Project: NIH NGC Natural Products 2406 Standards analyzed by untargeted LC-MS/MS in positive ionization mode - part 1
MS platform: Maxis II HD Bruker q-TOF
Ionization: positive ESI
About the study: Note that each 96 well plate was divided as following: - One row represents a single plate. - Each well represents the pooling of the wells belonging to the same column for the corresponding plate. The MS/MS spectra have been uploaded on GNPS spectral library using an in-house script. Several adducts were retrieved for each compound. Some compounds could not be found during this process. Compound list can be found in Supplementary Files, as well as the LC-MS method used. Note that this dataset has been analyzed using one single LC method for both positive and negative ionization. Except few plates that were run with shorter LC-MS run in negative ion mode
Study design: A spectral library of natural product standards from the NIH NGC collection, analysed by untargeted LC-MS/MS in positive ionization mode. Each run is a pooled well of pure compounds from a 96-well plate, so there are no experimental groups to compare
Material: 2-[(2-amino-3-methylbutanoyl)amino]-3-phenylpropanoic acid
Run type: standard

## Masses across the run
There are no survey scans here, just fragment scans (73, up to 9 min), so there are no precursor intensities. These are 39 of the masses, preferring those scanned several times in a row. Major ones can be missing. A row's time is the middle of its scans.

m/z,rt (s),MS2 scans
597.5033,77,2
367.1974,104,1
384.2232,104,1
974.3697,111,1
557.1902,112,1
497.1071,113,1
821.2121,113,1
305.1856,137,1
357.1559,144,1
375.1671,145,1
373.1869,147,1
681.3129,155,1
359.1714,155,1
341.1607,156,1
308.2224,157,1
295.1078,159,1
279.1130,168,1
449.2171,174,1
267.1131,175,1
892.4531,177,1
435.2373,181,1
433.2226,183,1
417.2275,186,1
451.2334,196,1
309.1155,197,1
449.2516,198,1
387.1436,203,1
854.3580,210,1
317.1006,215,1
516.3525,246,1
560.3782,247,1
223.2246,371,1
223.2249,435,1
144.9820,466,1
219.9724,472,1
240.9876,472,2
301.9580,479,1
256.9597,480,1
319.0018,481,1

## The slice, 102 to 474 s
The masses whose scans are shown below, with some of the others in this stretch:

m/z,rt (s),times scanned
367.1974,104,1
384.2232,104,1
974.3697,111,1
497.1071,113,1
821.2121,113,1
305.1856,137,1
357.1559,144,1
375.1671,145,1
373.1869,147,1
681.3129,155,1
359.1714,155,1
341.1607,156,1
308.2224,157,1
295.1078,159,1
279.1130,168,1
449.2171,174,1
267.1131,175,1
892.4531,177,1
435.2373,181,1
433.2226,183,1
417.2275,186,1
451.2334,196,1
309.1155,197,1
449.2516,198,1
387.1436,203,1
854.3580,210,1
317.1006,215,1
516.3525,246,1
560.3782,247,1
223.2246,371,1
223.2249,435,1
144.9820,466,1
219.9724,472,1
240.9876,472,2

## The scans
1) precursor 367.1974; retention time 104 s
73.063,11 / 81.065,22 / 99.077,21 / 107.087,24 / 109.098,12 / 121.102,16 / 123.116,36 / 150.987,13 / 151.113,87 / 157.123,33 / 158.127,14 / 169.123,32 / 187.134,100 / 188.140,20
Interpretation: Best ion formula, uncertain: C16H31O9+. This ion alone may not settle the call. Estimated probability 0.75.

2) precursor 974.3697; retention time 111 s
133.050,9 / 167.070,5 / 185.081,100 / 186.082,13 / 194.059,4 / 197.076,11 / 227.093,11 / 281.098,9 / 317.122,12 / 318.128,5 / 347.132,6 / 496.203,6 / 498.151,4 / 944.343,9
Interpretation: Best ion formula, uncertain: C40H64NO26+. Estimated probability 0.67.

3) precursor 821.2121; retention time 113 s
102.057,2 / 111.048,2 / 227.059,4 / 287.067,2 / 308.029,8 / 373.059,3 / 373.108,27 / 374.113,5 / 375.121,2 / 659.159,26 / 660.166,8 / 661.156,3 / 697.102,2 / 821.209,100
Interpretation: Likely CC(=O)OCC1OC(Oc2c(-c3ccc(O)cc3)oc3cc(OC4OC(CO)C(O)C(O)C4O)cc(O)c3c2=O)C(OC2OC(C)C(O)C(O)C2O)C(O)C1O or a close isomer (C35H42O21, [M+Na]+). Estimated probability 0.80. Class: Flavonoids.

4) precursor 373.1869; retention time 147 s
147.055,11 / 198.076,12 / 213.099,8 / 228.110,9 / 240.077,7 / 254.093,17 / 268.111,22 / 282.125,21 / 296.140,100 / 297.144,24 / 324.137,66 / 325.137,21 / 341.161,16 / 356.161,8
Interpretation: Ion C19H25N4O4+, likely [M+H]+ of C19H24N4O4; structure open. Estimated probability 0.79.
Structure candidates for C19H24N4O4 [M+H]+, most likely first:
  COC1(C(C)(C)C)NC(=O)C(CCC(N)=O)n2c1nc1ccccc1c2=O, p=8%
  aurantiomide A, COC1(CC(C)C)N=C(O)C(CCC(N)=O)n2c1nc1ccccc1c2=O, p=6%
  none of these, p=86%

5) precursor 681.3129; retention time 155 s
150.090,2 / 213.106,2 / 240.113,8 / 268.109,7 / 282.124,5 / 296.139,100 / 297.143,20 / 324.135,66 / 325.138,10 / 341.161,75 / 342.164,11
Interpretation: Ion C36H41N8O6+, likely [2M+H]+ of C18H20N4O3; structure open. This ion alone may not settle the call. Estimated probability 0.82.

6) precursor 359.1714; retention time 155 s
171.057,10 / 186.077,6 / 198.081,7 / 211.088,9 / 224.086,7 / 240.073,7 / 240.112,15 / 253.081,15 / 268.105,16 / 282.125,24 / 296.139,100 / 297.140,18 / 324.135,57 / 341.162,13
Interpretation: Best ion formula, uncertain: C18H23N4O4+. Estimated probability 0.66.
Structure candidates for C18H22N4O4 [M+H]+, most likely first:
  CC(C)(C)C1(O)NC(=O)C(CCC(N)=O)n2c1nc1ccccc1c2=O, p=17%
  aurantiomide B, CC(C)CC1(O)N=C(O)C(CCC(N)=O)n2c1nc1ccccc1c2=O, p=8%
  none of these, p=75%

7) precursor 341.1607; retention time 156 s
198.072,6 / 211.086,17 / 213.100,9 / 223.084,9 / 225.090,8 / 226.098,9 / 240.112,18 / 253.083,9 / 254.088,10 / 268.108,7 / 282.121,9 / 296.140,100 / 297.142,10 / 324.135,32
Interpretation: Elutes with scan 5, and together they fit one molecule, C18H20N4O3, as [2M+H]+ there and [M+H]+ here. [M+H]+ of C18H20N4O3; best candidate, uncertain: aurantiomide C, CC(C)C=C1NC(=O)C(CCC(N)=O)n2c1nc1ccccc1c2=O. Estimated probability 0.53. Class: Diazanaphthalenes.
Structure candidates for C18H20N4O3 [M+H]+, most likely first:
  aurantiomide C, CC(C)C=C1NC(=O)C(CCC(N)=O)n2c1nc1ccccc1c2=O, p=53%
  none of these, p=47%

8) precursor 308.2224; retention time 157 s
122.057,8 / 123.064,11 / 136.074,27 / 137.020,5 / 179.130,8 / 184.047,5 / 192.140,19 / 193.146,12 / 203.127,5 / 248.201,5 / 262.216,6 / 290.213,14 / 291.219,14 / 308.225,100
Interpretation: Ion C18H30NO3+, likely [M+H]+ of C18H29NO3; structure open. Estimated probability 0.92.

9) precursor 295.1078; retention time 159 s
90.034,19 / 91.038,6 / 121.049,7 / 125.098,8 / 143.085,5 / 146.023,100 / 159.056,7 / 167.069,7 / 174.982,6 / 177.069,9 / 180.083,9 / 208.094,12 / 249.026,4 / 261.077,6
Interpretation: [M+H]+ of C17H14N2O3, probably cyclopenin, CN1C(=O)c2ccccc2N=C(O)C12OC2c1ccccc1. Estimated probability 0.74.
Structure candidates for C17H14N2O3 [M+H]+, most likely first:
  cyclopenin, CN1C(=O)c2ccccc2N=C(O)C12OC2c1ccccc1, p=74%
  none of these, p=26%

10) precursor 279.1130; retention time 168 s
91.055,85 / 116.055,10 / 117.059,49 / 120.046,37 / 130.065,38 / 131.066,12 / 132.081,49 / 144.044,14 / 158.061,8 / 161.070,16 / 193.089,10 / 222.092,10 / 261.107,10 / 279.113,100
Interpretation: [M+H]+ of C17H14N2O2; best candidate, uncertain: 3-benzylidene-4-methyl-1H-1,4-benzodiazepine-2,5-dione, CN1C(=O)c2ccccc2NC(=O)C1=Cc1ccccc1. Estimated probability 0.53.
Structure candidates for C17H14N2O2 [M+H]+, most likely first:
  3-benzylidene-4-methyl-1H-1,4-benzodiazepine-2,5-dione, CN1C(=O)c2ccccc2NC(=O)C1=Cc1ccccc1, p=53%
  none of these, p=47%

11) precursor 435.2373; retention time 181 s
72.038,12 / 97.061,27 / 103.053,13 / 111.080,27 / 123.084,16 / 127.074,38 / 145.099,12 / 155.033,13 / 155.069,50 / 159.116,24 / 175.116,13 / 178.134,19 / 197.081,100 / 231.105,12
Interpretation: Ion C24H35O7+, likely [M+H]+ of C24H34O7; structure open. Estimated probability 0.81.

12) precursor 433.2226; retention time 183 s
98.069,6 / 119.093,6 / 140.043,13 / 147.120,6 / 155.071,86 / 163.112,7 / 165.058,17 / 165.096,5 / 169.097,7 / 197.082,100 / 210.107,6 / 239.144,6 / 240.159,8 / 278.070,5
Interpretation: Ion C24H33O7+, likely [M+H]+ of C24H32O7; structure open. Estimated probability 0.77.

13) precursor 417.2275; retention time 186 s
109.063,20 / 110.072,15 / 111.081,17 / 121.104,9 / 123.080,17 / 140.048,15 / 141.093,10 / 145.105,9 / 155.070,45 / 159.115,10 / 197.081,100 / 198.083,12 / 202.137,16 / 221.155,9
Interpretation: Comes out with scan 11, and the two masses fit one molecule, C24H34O7, as [M+H]+ there and [M+H-H2O]+ here. So this ion is probably C24H33O6+.

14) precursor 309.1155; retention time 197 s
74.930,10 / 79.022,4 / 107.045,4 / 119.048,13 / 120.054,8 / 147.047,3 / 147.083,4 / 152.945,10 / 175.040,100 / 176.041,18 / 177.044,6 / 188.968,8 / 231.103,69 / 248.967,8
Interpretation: Best ion formula, uncertain: C19H17O4+. A better scan would help confirm this. Estimated probability 0.83.

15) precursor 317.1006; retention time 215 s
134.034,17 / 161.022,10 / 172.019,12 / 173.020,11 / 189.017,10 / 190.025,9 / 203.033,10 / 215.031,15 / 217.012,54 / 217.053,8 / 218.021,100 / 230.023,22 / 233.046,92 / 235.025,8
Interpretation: Ion C17H17O6+, likely [M+H]+ of C17H16O6; structure open. Estimated probability 0.96.
Structure candidates for C17H16O6 [M+H]+, most likely first:
  Isobyakangelicol, COc1c2ccoc2c(OCC(=O)C(C)C)c2oc(=O)ccc12, p=13%
  Byakangelicol, COc1c2ccoc2c(OCC2OC2(C)C)c2oc(=O)ccc12, p=9%
  COc1c2occc2c(OCC2OC2(C)C)c2ccc(=O)oc12, p=5%
  none of these, p=73%

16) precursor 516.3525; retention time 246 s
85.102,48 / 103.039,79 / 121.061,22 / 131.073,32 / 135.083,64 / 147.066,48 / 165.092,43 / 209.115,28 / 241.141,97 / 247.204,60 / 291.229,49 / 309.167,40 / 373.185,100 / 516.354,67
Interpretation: Ion formula C27H50NO8+; adduct and structure open. Estimated probability 0.98.

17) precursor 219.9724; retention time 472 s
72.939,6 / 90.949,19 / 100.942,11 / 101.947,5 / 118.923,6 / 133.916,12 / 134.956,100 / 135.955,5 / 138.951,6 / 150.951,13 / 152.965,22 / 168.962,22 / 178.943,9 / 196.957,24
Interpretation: Likely iron adduct ion: FeC5H10NO3S+. Estimated probability 0.83.

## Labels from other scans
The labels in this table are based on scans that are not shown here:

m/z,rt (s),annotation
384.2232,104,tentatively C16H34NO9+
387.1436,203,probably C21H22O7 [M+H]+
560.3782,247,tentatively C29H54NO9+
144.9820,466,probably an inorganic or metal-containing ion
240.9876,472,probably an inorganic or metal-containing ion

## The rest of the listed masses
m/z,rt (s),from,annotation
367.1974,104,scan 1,tentatively C16H31O9+
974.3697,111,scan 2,tentatively C40H64NO26+
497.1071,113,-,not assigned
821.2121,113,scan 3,"likely CC(=O)OCC1OC(Oc2c(-c3ccc(O)cc3)oc3cc(OC4OC(CO)C(O)C(O)C4O)cc(O)c3c2=O)C(OC2OC(C)C(O)C(O)C2O)C(O)C1O or an isomer, C35H42O21 [M+Na]+"
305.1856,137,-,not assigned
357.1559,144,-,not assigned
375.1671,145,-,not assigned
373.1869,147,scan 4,probably C19H24N4O4 [M+H]+
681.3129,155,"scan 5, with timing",probably [2M+H]+ of the molecule that gives 341.1607 (tentatively aurantiomide C)
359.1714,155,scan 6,tentatively C18H23N4O4+
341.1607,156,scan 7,"tentatively aurantiomide C, C18H20N4O3 [M+H]+"
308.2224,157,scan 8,probably C18H29NO3 [M+H]+
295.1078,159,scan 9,"likely cyclopenin, C17H14N2O3 [M+H]+"
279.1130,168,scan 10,"tentatively 3-benzylidene-4-methyl-1H-1,4-benzodiazepine-2,5-dione, C17H14N2O2 [M+H]+"
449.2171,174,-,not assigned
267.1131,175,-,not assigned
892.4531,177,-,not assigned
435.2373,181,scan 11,probably C24H34O7 [M+H]+
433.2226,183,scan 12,probably C24H32O7 [M+H]+
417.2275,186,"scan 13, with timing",probably [M+H-H2O]+ of the molecule that gives 435.2373 (C24H34O7)
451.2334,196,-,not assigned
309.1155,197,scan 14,tentatively C19H17O4+
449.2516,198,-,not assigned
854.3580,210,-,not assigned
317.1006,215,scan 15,probably C17H16O6 [M+H]+
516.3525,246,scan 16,C27H50NO8+
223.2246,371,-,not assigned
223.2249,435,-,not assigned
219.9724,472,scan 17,probably an iron adduct ion

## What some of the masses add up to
- At 156 s, 2 masses probably come from one molecule, tentatively aurantiomide C (C18H20N4O3): 341.1607 [M+H]+ and 681.3129 [2M+H]+.
- At 181 s, 2 masses probably come from one molecule, C24H34O7: 435.2373 [M+H]+ and 417.2275 [M+H-H2O]+.